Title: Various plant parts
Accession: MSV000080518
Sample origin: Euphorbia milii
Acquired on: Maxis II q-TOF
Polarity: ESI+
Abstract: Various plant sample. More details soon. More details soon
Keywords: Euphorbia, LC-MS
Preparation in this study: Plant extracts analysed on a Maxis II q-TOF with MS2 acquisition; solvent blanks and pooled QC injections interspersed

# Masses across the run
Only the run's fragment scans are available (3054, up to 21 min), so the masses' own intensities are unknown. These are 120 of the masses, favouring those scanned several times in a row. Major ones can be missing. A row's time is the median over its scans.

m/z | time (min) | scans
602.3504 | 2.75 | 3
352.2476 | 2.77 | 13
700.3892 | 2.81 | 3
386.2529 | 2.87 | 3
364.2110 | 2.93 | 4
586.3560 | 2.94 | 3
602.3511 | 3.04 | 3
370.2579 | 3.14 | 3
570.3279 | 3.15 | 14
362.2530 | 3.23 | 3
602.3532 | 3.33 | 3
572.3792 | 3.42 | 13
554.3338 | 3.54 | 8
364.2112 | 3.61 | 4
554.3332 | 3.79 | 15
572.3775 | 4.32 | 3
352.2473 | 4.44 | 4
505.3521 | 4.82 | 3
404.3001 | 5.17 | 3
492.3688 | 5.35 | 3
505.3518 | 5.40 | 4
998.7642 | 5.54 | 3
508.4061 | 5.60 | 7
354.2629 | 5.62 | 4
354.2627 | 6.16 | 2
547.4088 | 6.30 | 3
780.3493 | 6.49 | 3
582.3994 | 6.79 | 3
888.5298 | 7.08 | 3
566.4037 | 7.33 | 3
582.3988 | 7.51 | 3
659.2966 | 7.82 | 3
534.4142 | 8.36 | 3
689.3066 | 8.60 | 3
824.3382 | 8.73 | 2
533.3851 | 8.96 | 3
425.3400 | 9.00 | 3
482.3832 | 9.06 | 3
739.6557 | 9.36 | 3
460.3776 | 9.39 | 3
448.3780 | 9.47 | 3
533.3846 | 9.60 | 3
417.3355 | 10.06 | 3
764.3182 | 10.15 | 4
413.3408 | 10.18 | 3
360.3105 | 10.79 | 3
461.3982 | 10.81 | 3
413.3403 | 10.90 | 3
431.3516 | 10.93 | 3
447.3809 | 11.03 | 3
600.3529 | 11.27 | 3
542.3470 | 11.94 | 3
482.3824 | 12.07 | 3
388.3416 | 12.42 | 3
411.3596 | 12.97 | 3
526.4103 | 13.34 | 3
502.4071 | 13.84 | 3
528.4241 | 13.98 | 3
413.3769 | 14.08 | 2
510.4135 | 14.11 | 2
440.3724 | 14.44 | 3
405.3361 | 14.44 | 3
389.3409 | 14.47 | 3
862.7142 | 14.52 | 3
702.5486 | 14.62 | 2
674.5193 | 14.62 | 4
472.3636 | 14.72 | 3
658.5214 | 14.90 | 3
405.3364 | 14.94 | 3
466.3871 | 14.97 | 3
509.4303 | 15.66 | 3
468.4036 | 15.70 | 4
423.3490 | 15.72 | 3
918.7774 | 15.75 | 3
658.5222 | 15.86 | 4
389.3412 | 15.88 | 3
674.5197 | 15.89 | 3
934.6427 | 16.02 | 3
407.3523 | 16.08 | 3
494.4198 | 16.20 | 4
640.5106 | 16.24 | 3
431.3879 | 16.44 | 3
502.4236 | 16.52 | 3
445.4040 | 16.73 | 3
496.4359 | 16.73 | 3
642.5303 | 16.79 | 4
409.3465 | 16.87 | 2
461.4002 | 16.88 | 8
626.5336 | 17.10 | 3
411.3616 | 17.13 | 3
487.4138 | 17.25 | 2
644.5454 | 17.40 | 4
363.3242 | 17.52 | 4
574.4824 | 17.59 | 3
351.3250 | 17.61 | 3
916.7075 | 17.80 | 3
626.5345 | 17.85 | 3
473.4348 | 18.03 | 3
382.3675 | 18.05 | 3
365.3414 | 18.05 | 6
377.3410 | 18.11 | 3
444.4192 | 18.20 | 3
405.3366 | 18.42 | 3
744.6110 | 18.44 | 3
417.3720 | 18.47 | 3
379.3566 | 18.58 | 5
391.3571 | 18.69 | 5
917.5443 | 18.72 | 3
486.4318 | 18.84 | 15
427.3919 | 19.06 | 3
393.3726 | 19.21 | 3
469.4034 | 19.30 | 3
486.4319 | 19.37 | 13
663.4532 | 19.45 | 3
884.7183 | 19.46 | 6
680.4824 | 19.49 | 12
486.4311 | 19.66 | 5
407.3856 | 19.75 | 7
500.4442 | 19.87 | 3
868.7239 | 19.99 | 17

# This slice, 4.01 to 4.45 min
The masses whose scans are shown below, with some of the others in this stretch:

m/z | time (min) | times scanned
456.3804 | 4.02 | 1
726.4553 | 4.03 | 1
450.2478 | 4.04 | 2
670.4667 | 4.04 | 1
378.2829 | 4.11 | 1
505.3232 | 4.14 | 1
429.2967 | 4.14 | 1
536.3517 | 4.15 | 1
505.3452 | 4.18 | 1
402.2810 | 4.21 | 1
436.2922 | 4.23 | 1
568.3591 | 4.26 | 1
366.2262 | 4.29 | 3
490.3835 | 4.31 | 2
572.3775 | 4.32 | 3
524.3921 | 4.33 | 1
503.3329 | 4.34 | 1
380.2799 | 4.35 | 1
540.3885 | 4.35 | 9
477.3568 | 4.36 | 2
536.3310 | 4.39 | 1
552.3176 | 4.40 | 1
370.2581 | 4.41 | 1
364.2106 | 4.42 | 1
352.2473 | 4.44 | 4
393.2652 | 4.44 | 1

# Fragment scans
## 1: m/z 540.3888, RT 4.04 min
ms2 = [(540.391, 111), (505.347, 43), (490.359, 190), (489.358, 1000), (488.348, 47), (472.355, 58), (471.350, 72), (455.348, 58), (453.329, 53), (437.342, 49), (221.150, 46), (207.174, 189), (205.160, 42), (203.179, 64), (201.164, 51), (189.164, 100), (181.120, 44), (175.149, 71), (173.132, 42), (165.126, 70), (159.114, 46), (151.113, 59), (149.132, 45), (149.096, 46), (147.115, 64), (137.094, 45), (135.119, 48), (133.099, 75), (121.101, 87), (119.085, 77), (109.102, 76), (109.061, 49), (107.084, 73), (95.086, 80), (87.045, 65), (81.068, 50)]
Ion C30H54NO7+, likely [M+NH4]+ of C30H50O7; structure open.

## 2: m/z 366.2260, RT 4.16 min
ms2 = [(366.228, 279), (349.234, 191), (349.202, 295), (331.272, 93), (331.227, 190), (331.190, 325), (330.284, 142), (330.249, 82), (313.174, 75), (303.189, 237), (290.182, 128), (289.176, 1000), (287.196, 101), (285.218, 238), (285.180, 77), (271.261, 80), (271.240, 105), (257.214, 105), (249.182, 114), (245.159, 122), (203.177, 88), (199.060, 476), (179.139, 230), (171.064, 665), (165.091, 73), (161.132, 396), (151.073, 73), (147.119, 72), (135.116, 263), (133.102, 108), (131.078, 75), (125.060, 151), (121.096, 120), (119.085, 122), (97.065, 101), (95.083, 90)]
Ion formula probably C20H32NO5+.
Peaks:
97.065 C6H9O+
119.085 C9H11+
125.060 C7H9O2+
135.116 C10H15+
165.091 C10H13O2+
171.064 C8H11O4+ (loss of C12H21NO)
199.060 C9H11O5+ (loss of C11H21N)
203.177 C15H23+ (loss of C5H9NO5)
249.182 C16H25O2+ (loss of C4H7NO3)
289.176 C18H25O3+ (loss of C2H7NO2)
331.190 C20H27O4+ (loss of H2O + NH3)
349.202 C20H29O5+ (loss of NH3)
366.228 precursor

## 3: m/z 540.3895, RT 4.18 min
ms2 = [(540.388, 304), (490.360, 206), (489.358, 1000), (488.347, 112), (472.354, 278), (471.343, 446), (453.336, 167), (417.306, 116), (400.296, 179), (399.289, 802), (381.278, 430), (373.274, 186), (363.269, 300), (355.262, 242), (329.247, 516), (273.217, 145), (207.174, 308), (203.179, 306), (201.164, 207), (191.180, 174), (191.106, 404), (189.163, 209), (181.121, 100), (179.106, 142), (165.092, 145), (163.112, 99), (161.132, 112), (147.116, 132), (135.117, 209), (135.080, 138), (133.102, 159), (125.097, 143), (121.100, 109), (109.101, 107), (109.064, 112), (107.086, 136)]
Ion formula C30H54NO7+; adduct and structure open. A better scan would help confirm this.

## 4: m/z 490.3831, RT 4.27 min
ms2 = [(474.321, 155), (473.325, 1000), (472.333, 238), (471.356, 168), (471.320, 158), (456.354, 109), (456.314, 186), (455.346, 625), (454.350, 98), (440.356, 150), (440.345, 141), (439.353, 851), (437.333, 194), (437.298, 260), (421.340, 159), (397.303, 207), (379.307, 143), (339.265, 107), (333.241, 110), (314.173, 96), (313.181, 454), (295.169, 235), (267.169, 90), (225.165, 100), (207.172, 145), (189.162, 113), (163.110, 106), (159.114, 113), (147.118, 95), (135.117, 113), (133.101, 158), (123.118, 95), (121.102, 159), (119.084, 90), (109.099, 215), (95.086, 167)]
Ion formula C30H52NO4+; adduct and structure open. A better scan would help confirm this.

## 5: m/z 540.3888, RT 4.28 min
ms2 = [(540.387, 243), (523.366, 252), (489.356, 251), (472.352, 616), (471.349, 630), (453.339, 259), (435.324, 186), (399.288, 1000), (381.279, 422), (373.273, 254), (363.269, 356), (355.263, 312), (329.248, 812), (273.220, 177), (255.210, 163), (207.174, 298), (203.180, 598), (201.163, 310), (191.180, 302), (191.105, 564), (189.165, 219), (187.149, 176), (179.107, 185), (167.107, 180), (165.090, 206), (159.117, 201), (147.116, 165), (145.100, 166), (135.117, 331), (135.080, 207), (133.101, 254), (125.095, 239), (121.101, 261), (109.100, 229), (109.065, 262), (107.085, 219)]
Ion C30H54NO7+, likely [M+NH4]+ of C30H50O7; structure open. A better scan would help confirm this.
Peaks:
107.085 C8H11+
109.065 C7H9O+
109.100 C8H13+
125.095 C8H13O+
135.080 C9H11O+
135.117 C10H15+
145.100 C11H13+
147.116 C11H15+
159.117 C12H15+
165.090 C10H13O2+
167.107 C10H15O2+
179.107 C11H15O2+
187.149 C14H19+
189.165 C14H21+
191.105 C12H15O2+
191.180 C14H23+
201.163 C15H21+
203.180 C15H23+
207.174 C14H23O+
255.210 C19H27+
273.220 C19H29O+
523.366 C30H51O7+ (loss of NH3)
540.387 precursor

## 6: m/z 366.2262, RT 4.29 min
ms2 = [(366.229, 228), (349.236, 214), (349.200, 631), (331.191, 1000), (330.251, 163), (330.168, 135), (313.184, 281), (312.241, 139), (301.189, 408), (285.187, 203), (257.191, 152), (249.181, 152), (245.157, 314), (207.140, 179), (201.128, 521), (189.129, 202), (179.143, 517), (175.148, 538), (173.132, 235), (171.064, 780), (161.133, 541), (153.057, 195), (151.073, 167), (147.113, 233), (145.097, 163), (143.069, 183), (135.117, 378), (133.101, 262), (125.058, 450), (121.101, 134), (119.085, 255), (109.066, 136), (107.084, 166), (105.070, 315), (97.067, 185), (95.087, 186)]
Ion formula C20H32NO5+; adduct and structure open. A better scan would help confirm this.
Peaks:
105.070 C8H9+
107.084 C8H11+
109.066 C7H9O+
119.085 C9H11+
125.058 C7H9O2+
135.117 C10H15+
143.069 C7H11O3+
171.064 C8H11O4+ (loss of C12H21NO)
173.132 C13H17+ (loss of C7H15NO5)
175.148 C13H19+ (loss of C7H13NO5)
179.143 C12H19O+ (loss of C8H13NO4)
189.129 C13H17O+ (loss of C7H15NO4)
201.128 C14H17O+ (loss of C6H15NO4)
207.140 C13H19O2+ (loss of C7H13NO3)
257.191 C18H25O+ (loss of C2H7NO4)
285.187 C19H25O2+
331.191 C20H27O4+ (loss of H2O + NH3)
349.200 C20H29O5+ (loss of NH3)
366.229 precursor

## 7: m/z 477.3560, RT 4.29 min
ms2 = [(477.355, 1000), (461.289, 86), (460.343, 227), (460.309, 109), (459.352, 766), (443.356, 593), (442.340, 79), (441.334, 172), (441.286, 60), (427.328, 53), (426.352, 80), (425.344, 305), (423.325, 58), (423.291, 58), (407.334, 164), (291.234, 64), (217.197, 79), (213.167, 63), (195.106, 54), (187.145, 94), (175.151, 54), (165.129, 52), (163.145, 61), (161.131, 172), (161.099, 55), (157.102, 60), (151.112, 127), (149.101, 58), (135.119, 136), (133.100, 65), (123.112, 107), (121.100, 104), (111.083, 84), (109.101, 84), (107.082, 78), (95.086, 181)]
Ion formula probably C29H49O5+. A better scan would help confirm this.

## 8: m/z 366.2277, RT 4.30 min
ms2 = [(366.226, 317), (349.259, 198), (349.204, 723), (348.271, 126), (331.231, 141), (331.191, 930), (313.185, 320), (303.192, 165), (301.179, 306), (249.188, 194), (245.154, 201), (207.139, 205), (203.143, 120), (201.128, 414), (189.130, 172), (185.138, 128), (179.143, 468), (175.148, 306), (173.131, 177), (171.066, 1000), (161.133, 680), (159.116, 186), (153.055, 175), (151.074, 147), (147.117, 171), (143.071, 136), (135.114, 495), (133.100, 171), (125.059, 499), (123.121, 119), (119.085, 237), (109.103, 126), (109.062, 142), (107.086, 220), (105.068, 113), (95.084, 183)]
Ion formula C20H32NO5+; adduct and structure open.
Peaks:
95.084 C7H11+
107.086 C8H11+
109.103 C8H13+
119.085 C9H11+
125.059 C7H9O2+
143.071 C7H11O3+
147.117 C11H15+
151.074 C9H11O2+
153.055 C8H9O3+
159.116 C12H15+
171.066 C8H11O4+ (loss of C12H21NO)
173.131 C13H17+ (loss of C7H15NO5)
175.148 C13H19+ (loss of C7H13NO5)
179.143 C12H19O+ (loss of C8H13NO4)
201.128 C14H17O+ (loss of C6H15NO4)
203.143 C14H19O+ (loss of C6H13NO4)
207.139 C13H19O2+ (loss of C7H13NO3)
245.154 C16H21O2+ (loss of C4H11NO3)
301.179 C19H25O3+
303.192 C19H27O3+ (loss of CH5NO2)
331.191 C20H27O4+ (loss of H2O + NH3)
349.204 C20H29O5+ (loss of NH3)
366.226 precursor

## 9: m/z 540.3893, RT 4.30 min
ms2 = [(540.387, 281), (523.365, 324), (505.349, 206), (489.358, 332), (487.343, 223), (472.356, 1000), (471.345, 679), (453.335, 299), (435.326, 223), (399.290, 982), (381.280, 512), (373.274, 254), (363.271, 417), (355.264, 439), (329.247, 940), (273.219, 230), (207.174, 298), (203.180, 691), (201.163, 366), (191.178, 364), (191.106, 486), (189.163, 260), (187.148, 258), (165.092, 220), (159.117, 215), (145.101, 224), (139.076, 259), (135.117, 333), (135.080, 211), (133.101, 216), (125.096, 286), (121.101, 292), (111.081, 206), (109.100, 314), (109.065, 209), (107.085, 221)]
Ion C30H54NO7+, likely [M+NH4]+ of C30H50O7; structure open. A better scan would help confirm this.
Peaks:
107.085 C8H11+
109.065 C7H9O+
109.100 C8H13+
111.081 C7H11O+
125.096 C8H13O+
135.080 C9H11O+
135.117 C10H15+
139.076 C8H11O2+
145.101 C11H13+
159.117 C12H15+
165.092 C10H13O2+
187.148 C14H19+
189.163 C14H21+
191.106 C12H15O2+
191.178 C14H23+
201.163 C15H21+
203.180 C15H23+
207.174 C14H23O+
273.219 C19H29O+
363.271 C19H39O6+ (loss of C11H15NO)
381.280 C19H41O7+ (loss of C11H13N)
435.326 C23H47O7+ (loss of C7H7N)
487.343 C30H47O5+ (loss of 2 H2O + NH3)
505.349 C30H49O6+ (loss of H2O + NH3)
523.365 C30H51O7+ (loss of NH3)
540.387 precursor

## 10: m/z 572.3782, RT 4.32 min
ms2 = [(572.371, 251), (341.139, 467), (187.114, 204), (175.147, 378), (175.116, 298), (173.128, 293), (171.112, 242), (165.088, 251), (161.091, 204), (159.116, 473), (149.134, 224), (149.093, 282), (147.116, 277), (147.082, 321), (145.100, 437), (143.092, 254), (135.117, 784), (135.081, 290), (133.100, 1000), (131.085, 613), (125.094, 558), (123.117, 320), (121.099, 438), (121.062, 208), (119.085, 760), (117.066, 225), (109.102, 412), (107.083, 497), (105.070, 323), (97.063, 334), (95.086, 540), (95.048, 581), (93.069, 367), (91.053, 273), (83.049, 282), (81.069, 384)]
Ion formula probably C30H54NO9+.
Peaks:
81.069 C6H9+
83.049 C5H7O+
91.053 C7H7+
93.069 C7H9+
95.048 C6H7O+
95.086 C7H11+
105.070 C8H9+
109.102 C8H13+
119.085 C9H11+
123.117 C9H15+
125.094 C8H13O+
131.085 C10H11+
135.081 C9H11O+
135.117 C10H15+
145.100 C11H13+
147.082 C10H11O+
147.116 C11H15+
159.116 C12H15+
175.147 C13H19+

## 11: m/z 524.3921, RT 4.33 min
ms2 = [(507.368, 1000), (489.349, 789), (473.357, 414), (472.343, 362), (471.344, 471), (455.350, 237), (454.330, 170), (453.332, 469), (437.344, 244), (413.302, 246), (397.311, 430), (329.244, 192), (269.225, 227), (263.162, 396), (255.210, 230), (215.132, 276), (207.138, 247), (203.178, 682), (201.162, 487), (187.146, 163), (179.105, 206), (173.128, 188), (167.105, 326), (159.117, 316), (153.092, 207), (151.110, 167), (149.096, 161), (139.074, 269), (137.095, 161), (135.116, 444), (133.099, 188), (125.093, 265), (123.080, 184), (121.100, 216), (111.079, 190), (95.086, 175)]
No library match. Formula candidates: C30H54NO6+ 0.76; C28H55NNaO6+ 0.10. Top candidate: [M+NH4]+ of C30H50O6. Under C30H54NO6+: assigned product ions: 507.368 C30H51O6+, 472.343 C29H46NO4+, 471.344 C30H47O4+, 454.330 C29H44NO3+, 453.332 C30H45O3+, 413.302 C27H41O3+, 397.311 C27H41O2+, 269.225 C20H29+, 263.162 C16H23O3+, 255.210 C19H27+, 207.138 C13H19O2+, 203.178 C15H23+, 201.162 C15H21+, 187.146 C14H19+, 179.105 C11H15O2+, 167.105 C10H15O2+, 159.117 C12H15+, 153.092 C9H13O2+, 151.110 C10H15O+, 149.096 C10H13O+, 139.074 C8H11O2+, 137.095 C9H13O+, 135.116 C10H15+, 123.080 C8H11O+, 111.079 C7H11O+, 95.086 C7H11+. Precursor loses NH3 to 507.368.

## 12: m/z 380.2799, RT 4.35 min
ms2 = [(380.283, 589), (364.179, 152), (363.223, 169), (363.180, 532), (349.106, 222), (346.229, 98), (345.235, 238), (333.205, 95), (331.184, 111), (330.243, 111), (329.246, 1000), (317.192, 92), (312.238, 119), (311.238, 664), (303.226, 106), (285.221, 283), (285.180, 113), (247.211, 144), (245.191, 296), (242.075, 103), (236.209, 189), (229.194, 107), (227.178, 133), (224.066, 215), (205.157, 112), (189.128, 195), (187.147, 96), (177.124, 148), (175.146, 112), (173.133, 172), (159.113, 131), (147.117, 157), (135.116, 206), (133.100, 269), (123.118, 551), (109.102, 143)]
Ion formula probably C22H38NO4+.

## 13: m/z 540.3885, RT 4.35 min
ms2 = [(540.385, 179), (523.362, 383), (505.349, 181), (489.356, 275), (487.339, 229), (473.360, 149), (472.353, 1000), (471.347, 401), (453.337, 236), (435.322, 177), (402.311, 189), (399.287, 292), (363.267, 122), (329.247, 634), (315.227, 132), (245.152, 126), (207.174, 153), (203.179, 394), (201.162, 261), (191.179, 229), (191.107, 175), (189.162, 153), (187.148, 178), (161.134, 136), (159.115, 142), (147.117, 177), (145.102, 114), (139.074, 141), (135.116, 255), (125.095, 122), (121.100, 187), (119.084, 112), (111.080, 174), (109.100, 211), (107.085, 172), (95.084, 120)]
Ion C30H54NO7+, likely [M+NH4]+ of C30H50O7; structure open.
Peaks:
95.084 C7H11+
107.085 C8H11+
109.100 C8H13+
111.080 C7H11O+
119.084 C9H11+
125.095 C8H13O+
135.116 C10H15+
139.074 C8H11O2+
145.102 C11H13+
147.117 C11H15+
159.115 C12H15+
187.148 C14H19+
189.162 C14H21+
191.107 C12H15O2+
191.179 C14H23+
201.162 C15H21+
203.179 C15H23+
207.174 C14H23O+
245.152 C16H21O2+
487.339 C30H47O5+ (loss of 2 H2O + NH3)
505.349 C30H49O6+ (loss of H2O + NH3)
523.362 C30H51O7+ (loss of NH3)
540.385 precursor

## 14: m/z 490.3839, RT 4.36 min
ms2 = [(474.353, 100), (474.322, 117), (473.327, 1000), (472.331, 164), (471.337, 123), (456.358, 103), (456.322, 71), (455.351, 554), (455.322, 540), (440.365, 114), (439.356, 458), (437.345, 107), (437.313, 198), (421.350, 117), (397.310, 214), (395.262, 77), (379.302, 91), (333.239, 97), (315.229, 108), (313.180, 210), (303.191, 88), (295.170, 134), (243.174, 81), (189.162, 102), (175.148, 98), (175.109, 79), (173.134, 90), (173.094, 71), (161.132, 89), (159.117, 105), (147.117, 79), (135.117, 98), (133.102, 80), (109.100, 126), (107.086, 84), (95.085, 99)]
Ion formula probably C30H52NO4+. A better scan would help confirm this.

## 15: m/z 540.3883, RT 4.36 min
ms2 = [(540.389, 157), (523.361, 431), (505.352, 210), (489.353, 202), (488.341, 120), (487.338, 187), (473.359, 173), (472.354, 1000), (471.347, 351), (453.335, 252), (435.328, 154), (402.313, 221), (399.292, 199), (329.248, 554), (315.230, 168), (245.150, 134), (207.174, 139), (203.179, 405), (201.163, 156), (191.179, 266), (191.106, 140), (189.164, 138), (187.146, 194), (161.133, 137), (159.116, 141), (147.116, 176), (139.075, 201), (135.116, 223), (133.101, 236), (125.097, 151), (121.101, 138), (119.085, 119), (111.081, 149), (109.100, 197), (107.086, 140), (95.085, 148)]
Ion C30H54NO7+, likely [M+NH4]+ of C30H50O7; structure open.
Peaks:
95.085 C7H11+
107.086 C8H11+
109.100 C8H13+
111.081 C7H11O+
119.085 C9H11+
125.097 C8H13O+
135.116 C10H15+
139.075 C8H11O2+
147.116 C11H15+
159.116 C12H15+
187.146 C14H19+
189.164 C14H21+
191.106 C12H15O2+
191.179 C14H23+
201.163 C15H21+
203.179 C15H23+
207.174 C14H23O+
245.150 C16H21O2+
435.328 C23H47O7+ (loss of C7H7N)
487.338 C30H47O5+ (loss of 2 H2O + NH3)
488.341 C29H46NO5+
505.352 C30H49O6+ (loss of H2O + NH3)
523.361 C30H51O7+ (loss of NH3)
540.389 precursor

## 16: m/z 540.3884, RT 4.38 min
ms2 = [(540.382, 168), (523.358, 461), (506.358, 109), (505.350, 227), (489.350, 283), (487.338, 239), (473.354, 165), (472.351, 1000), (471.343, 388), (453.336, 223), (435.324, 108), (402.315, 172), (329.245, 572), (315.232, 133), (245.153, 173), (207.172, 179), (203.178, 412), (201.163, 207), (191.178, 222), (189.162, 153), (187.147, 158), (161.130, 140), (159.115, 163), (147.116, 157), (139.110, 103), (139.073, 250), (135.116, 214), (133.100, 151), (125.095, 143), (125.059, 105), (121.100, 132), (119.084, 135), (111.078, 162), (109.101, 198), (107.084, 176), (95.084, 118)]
Ion C30H54NO7+, likely [M+NH4]+ of C30H50O7; structure open.
Peaks:
95.084 C7H11+
107.084 C8H11+
109.101 C8H13+
111.078 C7H11O+
119.084 C9H11+
125.059 C7H9O2+
125.095 C8H13O+
135.116 C10H15+
139.073 C8H11O2+
139.110 C9H15O+
147.116 C11H15+
159.115 C12H15+
187.147 C14H19+
189.162 C14H21+
191.178 C14H23+
201.163 C15H21+
203.178 C15H23+
207.172 C14H23O+
245.153 C16H21O2+
487.338 C30H47O5+ (loss of 2 H2O + NH3)
505.350 C30H49O6+ (loss of H2O + NH3)
523.358 C30H51O7+ (loss of NH3)
540.382 precursor

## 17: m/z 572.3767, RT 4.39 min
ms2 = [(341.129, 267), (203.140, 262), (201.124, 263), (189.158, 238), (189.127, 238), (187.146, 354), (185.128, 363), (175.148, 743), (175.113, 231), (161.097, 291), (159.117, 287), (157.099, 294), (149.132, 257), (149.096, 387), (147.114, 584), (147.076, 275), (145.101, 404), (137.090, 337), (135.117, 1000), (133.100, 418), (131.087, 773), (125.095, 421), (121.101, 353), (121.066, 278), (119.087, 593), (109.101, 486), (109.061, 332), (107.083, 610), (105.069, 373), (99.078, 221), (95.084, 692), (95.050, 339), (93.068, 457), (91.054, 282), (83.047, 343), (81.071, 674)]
Ion formula probably C30H54NO9+.
Peaks:
81.071 C6H9+
91.054 C7H7+
93.068 C7H9+
95.050 C6H7O+
95.084 C7H11+
105.069 C8H9+
109.101 C8H13+
119.087 C9H11+
121.066 C8H9O+
125.095 C8H13O+
131.087 C10H11+
135.117 C10H15+
145.101 C11H13+
149.096 C10H13O+
159.117 C12H15+
161.097 C11H13O+
175.113 C12H15O+
175.148 C13H19+
187.146 C14H19+
189.127 C13H17O+

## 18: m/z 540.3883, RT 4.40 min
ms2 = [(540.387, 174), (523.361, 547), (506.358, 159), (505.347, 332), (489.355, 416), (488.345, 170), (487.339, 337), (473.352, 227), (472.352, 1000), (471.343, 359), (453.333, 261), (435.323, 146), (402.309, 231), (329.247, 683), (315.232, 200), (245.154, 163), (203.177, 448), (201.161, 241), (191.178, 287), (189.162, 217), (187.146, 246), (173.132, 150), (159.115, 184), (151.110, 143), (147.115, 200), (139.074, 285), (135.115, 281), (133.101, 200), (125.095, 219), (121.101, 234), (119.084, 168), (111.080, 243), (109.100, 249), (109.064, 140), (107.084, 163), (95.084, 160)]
Ion C30H54NO7+, likely [M+NH4]+ of C30H50O7; structure open.
Peaks:
95.084 C7H11+
107.084 C8H11+
109.064 C7H9O+
109.100 C8H13+
111.080 C7H11O+
119.084 C9H11+
125.095 C8H13O+
135.115 C10H15+
139.074 C8H11O2+
151.110 C10H15O+
159.115 C12H15+
173.132 C13H17+
187.146 C14H19+
189.162 C14H21+
191.178 C14H23+
201.161 C15H21+
245.154 C16H21O2+
487.339 C30H47O5+ (loss of 2 H2O + NH3)
505.347 C30H49O6+ (loss of H2O + NH3)
523.361 C30H51O7+ (loss of NH3)
540.387 precursor

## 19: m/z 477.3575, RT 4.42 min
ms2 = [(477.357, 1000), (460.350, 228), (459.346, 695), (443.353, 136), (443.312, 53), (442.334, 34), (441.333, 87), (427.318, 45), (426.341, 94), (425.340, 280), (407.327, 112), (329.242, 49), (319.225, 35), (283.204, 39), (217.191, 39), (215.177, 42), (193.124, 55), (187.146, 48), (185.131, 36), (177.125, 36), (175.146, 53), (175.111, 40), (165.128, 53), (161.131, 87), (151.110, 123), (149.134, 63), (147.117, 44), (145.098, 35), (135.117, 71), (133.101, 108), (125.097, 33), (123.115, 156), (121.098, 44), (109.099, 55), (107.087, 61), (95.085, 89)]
Ion formula probably C29H49O5+.
Peaks:
95.085 C7H11+
107.087 C8H11+
123.115 C9H15+
125.097 C8H13O+
135.117 C10H15+
147.117 C11H15+
151.110 C10H15O+
165.128 C11H17O+
175.111 C12H15O+
175.146 C13H19+
185.131 C14H17+
187.146 C14H19+
193.124 C12H17O2+
215.177 C16H23+
319.225 C20H31O3+ (loss of C9H18O2)
427.318 C28H43O3+
441.333 C29H45O3+ (loss of 2 H2O)
443.312 C28H43O4+
459.346 C29H47O4+ (loss of H2O)
477.357 precursor

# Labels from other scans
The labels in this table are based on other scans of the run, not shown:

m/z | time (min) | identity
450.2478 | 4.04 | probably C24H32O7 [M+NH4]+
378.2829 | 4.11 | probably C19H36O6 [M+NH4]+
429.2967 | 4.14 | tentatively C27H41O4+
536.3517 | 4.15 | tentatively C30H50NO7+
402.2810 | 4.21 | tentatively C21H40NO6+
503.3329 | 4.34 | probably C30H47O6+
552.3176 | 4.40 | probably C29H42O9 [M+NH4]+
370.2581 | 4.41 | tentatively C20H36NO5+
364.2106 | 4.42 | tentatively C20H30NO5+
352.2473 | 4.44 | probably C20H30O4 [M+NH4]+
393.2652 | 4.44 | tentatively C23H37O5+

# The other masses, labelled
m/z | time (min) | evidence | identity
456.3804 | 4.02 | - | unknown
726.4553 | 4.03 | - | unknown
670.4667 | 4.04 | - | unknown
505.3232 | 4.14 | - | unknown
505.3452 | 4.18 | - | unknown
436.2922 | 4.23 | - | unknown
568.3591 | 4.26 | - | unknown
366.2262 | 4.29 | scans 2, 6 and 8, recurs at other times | tentatively C20H32NO5+ (perhaps background, or a peak's tail)
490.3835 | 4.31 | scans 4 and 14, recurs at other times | probably C30H52NO4+ (perhaps background, or a peak's tail)
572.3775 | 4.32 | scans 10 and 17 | tentatively C30H54NO9+
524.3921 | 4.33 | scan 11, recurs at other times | unknown (perhaps background, or a peak's tail)
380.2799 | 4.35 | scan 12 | tentatively C22H38NO4+
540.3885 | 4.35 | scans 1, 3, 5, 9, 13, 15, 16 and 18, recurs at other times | probably C30H50O7 [M+NH4]+ (perhaps background, or a peak's tail)
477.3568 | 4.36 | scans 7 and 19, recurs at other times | tentatively C29H49O5+ (perhaps background, or a peak's tail)
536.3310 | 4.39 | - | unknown